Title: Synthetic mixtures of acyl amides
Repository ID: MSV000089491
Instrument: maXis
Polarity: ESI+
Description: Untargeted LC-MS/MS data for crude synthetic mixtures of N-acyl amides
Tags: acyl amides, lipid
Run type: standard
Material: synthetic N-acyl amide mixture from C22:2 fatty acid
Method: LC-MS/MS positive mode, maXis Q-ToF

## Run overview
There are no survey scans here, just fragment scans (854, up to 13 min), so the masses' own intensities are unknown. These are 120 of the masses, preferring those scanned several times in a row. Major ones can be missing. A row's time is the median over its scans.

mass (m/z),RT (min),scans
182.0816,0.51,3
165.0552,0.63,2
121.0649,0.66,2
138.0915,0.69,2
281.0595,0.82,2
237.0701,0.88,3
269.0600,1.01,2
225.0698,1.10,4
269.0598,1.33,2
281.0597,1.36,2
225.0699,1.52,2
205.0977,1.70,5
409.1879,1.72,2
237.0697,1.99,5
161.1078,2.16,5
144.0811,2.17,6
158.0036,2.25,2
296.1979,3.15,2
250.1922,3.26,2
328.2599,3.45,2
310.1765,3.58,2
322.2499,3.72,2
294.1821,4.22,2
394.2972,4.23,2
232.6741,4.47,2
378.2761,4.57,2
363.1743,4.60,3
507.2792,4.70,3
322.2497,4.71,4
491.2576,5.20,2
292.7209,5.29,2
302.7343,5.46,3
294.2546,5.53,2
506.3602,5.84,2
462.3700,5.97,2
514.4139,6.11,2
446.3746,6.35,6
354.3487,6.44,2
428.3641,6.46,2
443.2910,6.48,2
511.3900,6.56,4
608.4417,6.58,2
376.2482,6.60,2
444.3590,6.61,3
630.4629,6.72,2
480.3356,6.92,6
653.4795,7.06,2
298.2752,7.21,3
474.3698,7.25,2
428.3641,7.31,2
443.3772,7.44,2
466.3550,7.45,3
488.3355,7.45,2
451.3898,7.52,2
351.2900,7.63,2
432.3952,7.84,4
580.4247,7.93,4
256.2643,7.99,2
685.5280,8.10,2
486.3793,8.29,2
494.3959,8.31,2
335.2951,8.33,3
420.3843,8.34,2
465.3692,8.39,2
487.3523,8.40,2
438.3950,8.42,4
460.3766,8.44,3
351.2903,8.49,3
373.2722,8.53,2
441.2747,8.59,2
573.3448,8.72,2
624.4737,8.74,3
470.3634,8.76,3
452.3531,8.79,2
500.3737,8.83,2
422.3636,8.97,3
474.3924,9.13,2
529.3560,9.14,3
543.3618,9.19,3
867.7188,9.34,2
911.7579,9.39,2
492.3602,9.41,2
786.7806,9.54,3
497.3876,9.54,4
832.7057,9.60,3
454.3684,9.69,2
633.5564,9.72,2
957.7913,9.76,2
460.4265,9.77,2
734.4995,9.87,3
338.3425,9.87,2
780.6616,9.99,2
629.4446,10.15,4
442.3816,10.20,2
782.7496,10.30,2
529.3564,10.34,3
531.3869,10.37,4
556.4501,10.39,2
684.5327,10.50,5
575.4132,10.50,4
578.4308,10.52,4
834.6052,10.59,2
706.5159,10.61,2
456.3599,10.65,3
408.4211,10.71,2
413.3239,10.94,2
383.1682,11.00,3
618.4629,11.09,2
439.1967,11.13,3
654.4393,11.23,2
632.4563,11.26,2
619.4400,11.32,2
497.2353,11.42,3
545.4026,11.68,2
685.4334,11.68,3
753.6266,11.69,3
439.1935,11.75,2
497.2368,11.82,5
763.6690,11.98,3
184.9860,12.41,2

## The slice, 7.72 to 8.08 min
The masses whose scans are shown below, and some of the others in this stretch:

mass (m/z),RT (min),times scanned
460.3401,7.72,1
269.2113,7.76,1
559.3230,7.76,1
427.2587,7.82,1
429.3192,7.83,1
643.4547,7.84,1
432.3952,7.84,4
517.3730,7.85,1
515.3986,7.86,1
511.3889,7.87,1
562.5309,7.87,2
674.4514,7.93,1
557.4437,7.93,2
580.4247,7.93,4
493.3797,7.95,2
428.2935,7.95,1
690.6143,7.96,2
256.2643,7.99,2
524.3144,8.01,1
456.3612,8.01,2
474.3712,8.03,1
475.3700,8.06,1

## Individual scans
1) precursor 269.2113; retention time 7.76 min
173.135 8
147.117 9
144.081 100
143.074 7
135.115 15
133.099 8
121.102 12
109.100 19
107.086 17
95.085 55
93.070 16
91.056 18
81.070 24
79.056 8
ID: Ion formula probably C16H29O3+.

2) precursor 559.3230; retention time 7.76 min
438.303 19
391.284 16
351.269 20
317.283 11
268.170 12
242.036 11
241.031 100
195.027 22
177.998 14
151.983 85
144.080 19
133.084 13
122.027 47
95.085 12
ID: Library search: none. No formula scored well. Low-mass fragments fit 95.085 C7H11+.

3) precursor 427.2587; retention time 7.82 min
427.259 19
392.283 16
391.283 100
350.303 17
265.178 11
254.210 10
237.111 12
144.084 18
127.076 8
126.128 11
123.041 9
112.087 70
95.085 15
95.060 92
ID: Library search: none. No formula scored well. Precursor loses HCl to 391.283. Low-mass fragments fit 127.076 C7H11O2+, 126.128 C8H16N+, 112.087 C5H10N3+, 95.085 C7H11+, 95.060 C5H7N2+.

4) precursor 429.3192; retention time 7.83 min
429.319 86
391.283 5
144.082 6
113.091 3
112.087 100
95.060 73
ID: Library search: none. No formula scored well. Low-mass fragments fit 112.087 C5H10N3+, 95.060 C5H7N2+.

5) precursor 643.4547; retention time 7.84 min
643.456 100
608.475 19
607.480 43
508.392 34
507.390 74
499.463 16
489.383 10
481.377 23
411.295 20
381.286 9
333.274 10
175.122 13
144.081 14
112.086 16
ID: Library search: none. No formula scored well. Precursor loses HCl to 607.480. Low-mass fragments fit 112.086 C5H10N3+.

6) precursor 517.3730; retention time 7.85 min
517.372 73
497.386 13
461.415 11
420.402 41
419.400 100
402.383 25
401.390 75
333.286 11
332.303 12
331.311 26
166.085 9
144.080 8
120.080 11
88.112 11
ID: Ion formula probably C27H50N4NaO4+. Another ion of the same compound would help confirm this.

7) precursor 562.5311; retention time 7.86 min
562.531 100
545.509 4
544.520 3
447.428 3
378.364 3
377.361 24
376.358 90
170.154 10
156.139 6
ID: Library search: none. Formula candidates: C35H68N3O2+, score 0.60. Top candidate: [M+H]+ of C35H67N3O2. Low-mass fragments fit 170.154 C10H20NO+, 156.139 C9H18NO+.

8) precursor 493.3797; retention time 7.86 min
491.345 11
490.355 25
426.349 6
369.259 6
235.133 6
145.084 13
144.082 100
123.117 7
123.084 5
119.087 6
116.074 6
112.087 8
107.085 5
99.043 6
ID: Ion formula probably C32H49N2O2+. Another ion of the same compound would help confirm this. (p = 0.81)

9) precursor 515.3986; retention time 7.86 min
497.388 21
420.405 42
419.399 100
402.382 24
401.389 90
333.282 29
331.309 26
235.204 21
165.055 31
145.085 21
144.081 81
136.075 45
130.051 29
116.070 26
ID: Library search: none. No formula scored well. Precursor loses H2O to 497.388. Low-mass fragments fit 130.051 C5H8NO3+, 116.070 C5H10NO2+.

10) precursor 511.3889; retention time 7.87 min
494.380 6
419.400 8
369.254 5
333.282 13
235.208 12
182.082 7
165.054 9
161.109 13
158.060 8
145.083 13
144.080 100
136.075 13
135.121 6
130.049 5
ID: Ion formula probably C30H52N2NaO3+. Another ion of the same compound would help confirm this. (p = 0.56)

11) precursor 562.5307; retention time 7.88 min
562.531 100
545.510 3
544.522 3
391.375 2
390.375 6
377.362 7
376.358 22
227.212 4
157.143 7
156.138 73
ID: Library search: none. Formula candidates: C35H68N3O2+, score 0.55. Top candidate: [M+H]+ of C35H67N3O2.

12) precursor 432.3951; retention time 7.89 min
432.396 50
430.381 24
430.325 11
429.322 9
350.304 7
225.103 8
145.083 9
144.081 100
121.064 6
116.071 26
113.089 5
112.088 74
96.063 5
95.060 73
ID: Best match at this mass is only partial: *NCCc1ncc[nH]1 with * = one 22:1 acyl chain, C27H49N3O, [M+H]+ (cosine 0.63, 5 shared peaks). Formula candidates: C27H50N3O+, score 0.35. Low-mass fragments fit 116.071 C5H10NO2+, 95.060 C5H7N2+.

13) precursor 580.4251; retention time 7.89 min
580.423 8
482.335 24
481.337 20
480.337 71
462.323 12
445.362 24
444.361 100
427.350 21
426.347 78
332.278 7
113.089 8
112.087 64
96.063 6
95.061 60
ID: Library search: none. No formula scored well. Low-mass fragments fit 112.087 C5H10N3+, 95.061 C5H7N2+.

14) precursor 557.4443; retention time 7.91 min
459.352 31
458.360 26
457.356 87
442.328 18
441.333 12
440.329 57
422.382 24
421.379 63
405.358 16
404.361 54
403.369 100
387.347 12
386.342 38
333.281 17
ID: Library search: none. No formula scored well.

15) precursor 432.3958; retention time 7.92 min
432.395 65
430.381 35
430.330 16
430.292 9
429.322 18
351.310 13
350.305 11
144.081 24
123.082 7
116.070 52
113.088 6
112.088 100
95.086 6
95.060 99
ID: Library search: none. No formula scored well. Low-mass fragments fit 116.070 C5H10NO2+, 95.086 C7H11+, 95.060 C5H7N2+.

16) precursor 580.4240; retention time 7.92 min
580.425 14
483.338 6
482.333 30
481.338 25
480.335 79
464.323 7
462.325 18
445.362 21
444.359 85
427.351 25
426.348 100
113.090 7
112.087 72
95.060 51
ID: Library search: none. No formula scored well. Low-mass fragments fit 112.087 C5H10N3+, 95.060 C5H7N2+.

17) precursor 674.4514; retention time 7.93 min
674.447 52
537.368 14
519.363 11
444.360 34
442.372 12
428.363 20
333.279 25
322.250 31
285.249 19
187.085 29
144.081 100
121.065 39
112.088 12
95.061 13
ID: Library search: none. No formula scored well. Low-mass fragments fit 121.065 C8H9O+, 95.061 C5H7N2+.

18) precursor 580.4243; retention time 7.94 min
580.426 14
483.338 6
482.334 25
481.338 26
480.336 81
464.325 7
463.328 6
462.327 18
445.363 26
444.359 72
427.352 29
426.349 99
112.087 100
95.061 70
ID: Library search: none. No formula scored well. Low-mass fragments fit 112.087 C5H10N3+, 95.061 C5H7N2+.

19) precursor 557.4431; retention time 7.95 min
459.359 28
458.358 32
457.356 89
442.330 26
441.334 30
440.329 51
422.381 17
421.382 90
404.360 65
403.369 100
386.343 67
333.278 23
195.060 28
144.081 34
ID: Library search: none. No formula scored well.

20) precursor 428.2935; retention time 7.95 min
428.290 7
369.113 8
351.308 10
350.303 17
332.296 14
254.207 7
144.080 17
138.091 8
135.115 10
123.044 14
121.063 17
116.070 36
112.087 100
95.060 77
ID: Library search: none. No formula scored well. Low-mass fragments fit 116.070 C5H10NO2+, 112.087 C5H10N3+, 95.060 C5H7N2+.

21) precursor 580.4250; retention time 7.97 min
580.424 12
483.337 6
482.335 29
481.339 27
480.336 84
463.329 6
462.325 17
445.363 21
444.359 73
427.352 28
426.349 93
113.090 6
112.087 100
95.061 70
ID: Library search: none. No formula scored well. Low-mass fragments fit 112.087 C5H10N3+, 95.061 C5H7N2+.

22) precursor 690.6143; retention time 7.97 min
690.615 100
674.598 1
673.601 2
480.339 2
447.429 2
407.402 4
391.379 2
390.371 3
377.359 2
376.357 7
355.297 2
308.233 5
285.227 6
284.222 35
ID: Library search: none. Formula candidates: C42H80N3O4+, score 0.28.

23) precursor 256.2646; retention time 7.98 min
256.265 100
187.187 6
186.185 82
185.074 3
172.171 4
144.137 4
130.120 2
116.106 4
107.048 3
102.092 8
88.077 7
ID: Ion C16H34NO+, likely [M+H]+ of C16H33NO; structure open. (p = 0.98).
Candidates for C16H33NO [M+H]+, with the chance of each: amylamine-C11:0, CCCCCCCCCCC(=O)NCCCCC, p=0.12 | N-(3-methylbutyl)undecanamide, CCCCCCCCCCC(=O)NCCC(C)C, p=0.07 | other, p=0.81

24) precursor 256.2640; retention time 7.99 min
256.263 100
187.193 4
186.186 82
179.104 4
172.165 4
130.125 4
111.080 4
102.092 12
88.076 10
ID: Ion C16H34NO+, likely [M+H]+ of C16H33NO; structure open. (p = 0.99).
Candidates for C16H33NO [M+H]+, with the chance of each: amylamine-C11:0, CCCCCCCCCCC(=O)NCCCCC, p=0.12 | N-(3-methylbutyl)undecanamide, CCCCCCCCCCC(=O)NCCC(C)C, p=0.07 | other, p=0.81

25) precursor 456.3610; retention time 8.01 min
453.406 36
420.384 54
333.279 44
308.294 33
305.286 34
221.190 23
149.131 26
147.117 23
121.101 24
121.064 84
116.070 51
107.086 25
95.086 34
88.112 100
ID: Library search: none. No formula scored well. Precursor loses HCl to 420.384. Low-mass fragments fit 121.101 C9H13+, 116.070 C5H10NO2+, 107.086 C8H11+, 95.086 C7H11+, 88.112 C5H14N+.

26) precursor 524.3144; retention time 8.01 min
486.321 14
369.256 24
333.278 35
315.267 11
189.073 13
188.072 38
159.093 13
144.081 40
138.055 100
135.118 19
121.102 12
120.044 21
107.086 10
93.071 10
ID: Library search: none. No formula scored well. Low-mass fragments fit 138.055 C7H8NO2+, 135.118 C10H15+, 121.102 C9H13+, 107.086 C8H11+.

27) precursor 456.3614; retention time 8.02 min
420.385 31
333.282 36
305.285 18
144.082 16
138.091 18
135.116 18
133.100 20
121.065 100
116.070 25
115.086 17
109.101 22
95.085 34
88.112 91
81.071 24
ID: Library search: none. No formula scored well. Precursor loses HCl to 420.385. Low-mass fragments fit 138.091 C8H12NO+, 121.065 C8H9O+, 109.101 C8H13+, 95.085 C7H11+, 88.112 C5H14N+.

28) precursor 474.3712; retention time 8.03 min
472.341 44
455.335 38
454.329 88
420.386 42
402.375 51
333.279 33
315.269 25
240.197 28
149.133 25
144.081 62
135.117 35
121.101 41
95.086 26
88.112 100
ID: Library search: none. No formula scored well. Low-mass fragments fit 149.133 C11H17+, 135.117 C10H15+, 121.101 C9H13+, 95.086 C7H11+, 88.112 C5H14N+.

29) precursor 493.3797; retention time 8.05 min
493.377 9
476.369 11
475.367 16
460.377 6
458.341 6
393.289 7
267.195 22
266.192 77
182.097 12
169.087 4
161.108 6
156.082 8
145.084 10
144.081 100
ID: Ion C32H49N2O2+, likely [M+H]+ of C32H48N2O2; structure open. (p = 0.89).
Candidates for C32H48N2O2 [M+H]+, with the chance of each: CCCCCc1oc(CCCCCCCCCCC(=O)NCCc2c[nH]c3ccccc23)c(C)c1C (in silico), p=0.10 | other, p=0.90

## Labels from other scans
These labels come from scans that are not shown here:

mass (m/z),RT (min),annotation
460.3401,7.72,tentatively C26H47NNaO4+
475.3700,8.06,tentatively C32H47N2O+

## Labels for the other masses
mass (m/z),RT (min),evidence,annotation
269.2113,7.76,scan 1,tentatively C16H29O3+
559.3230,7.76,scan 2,unassigned
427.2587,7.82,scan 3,unassigned
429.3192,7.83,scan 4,unassigned
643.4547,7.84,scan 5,unassigned
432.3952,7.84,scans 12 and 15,unassigned
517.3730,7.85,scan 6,tentatively C27H50N4NaO4+
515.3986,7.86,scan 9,unassigned
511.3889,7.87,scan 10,tentatively C30H52N2NaO3+
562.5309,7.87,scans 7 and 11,unassigned
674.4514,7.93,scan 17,unassigned
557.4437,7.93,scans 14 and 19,unassigned
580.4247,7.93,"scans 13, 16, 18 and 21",unassigned
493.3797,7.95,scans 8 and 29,probably C32H48N2O2 [M+H]+
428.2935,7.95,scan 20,unassigned
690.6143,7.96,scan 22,unassigned
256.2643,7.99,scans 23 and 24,probably C16H33NO [M+H]+
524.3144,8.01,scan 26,unassigned
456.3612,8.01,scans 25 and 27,unassigned
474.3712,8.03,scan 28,unassigned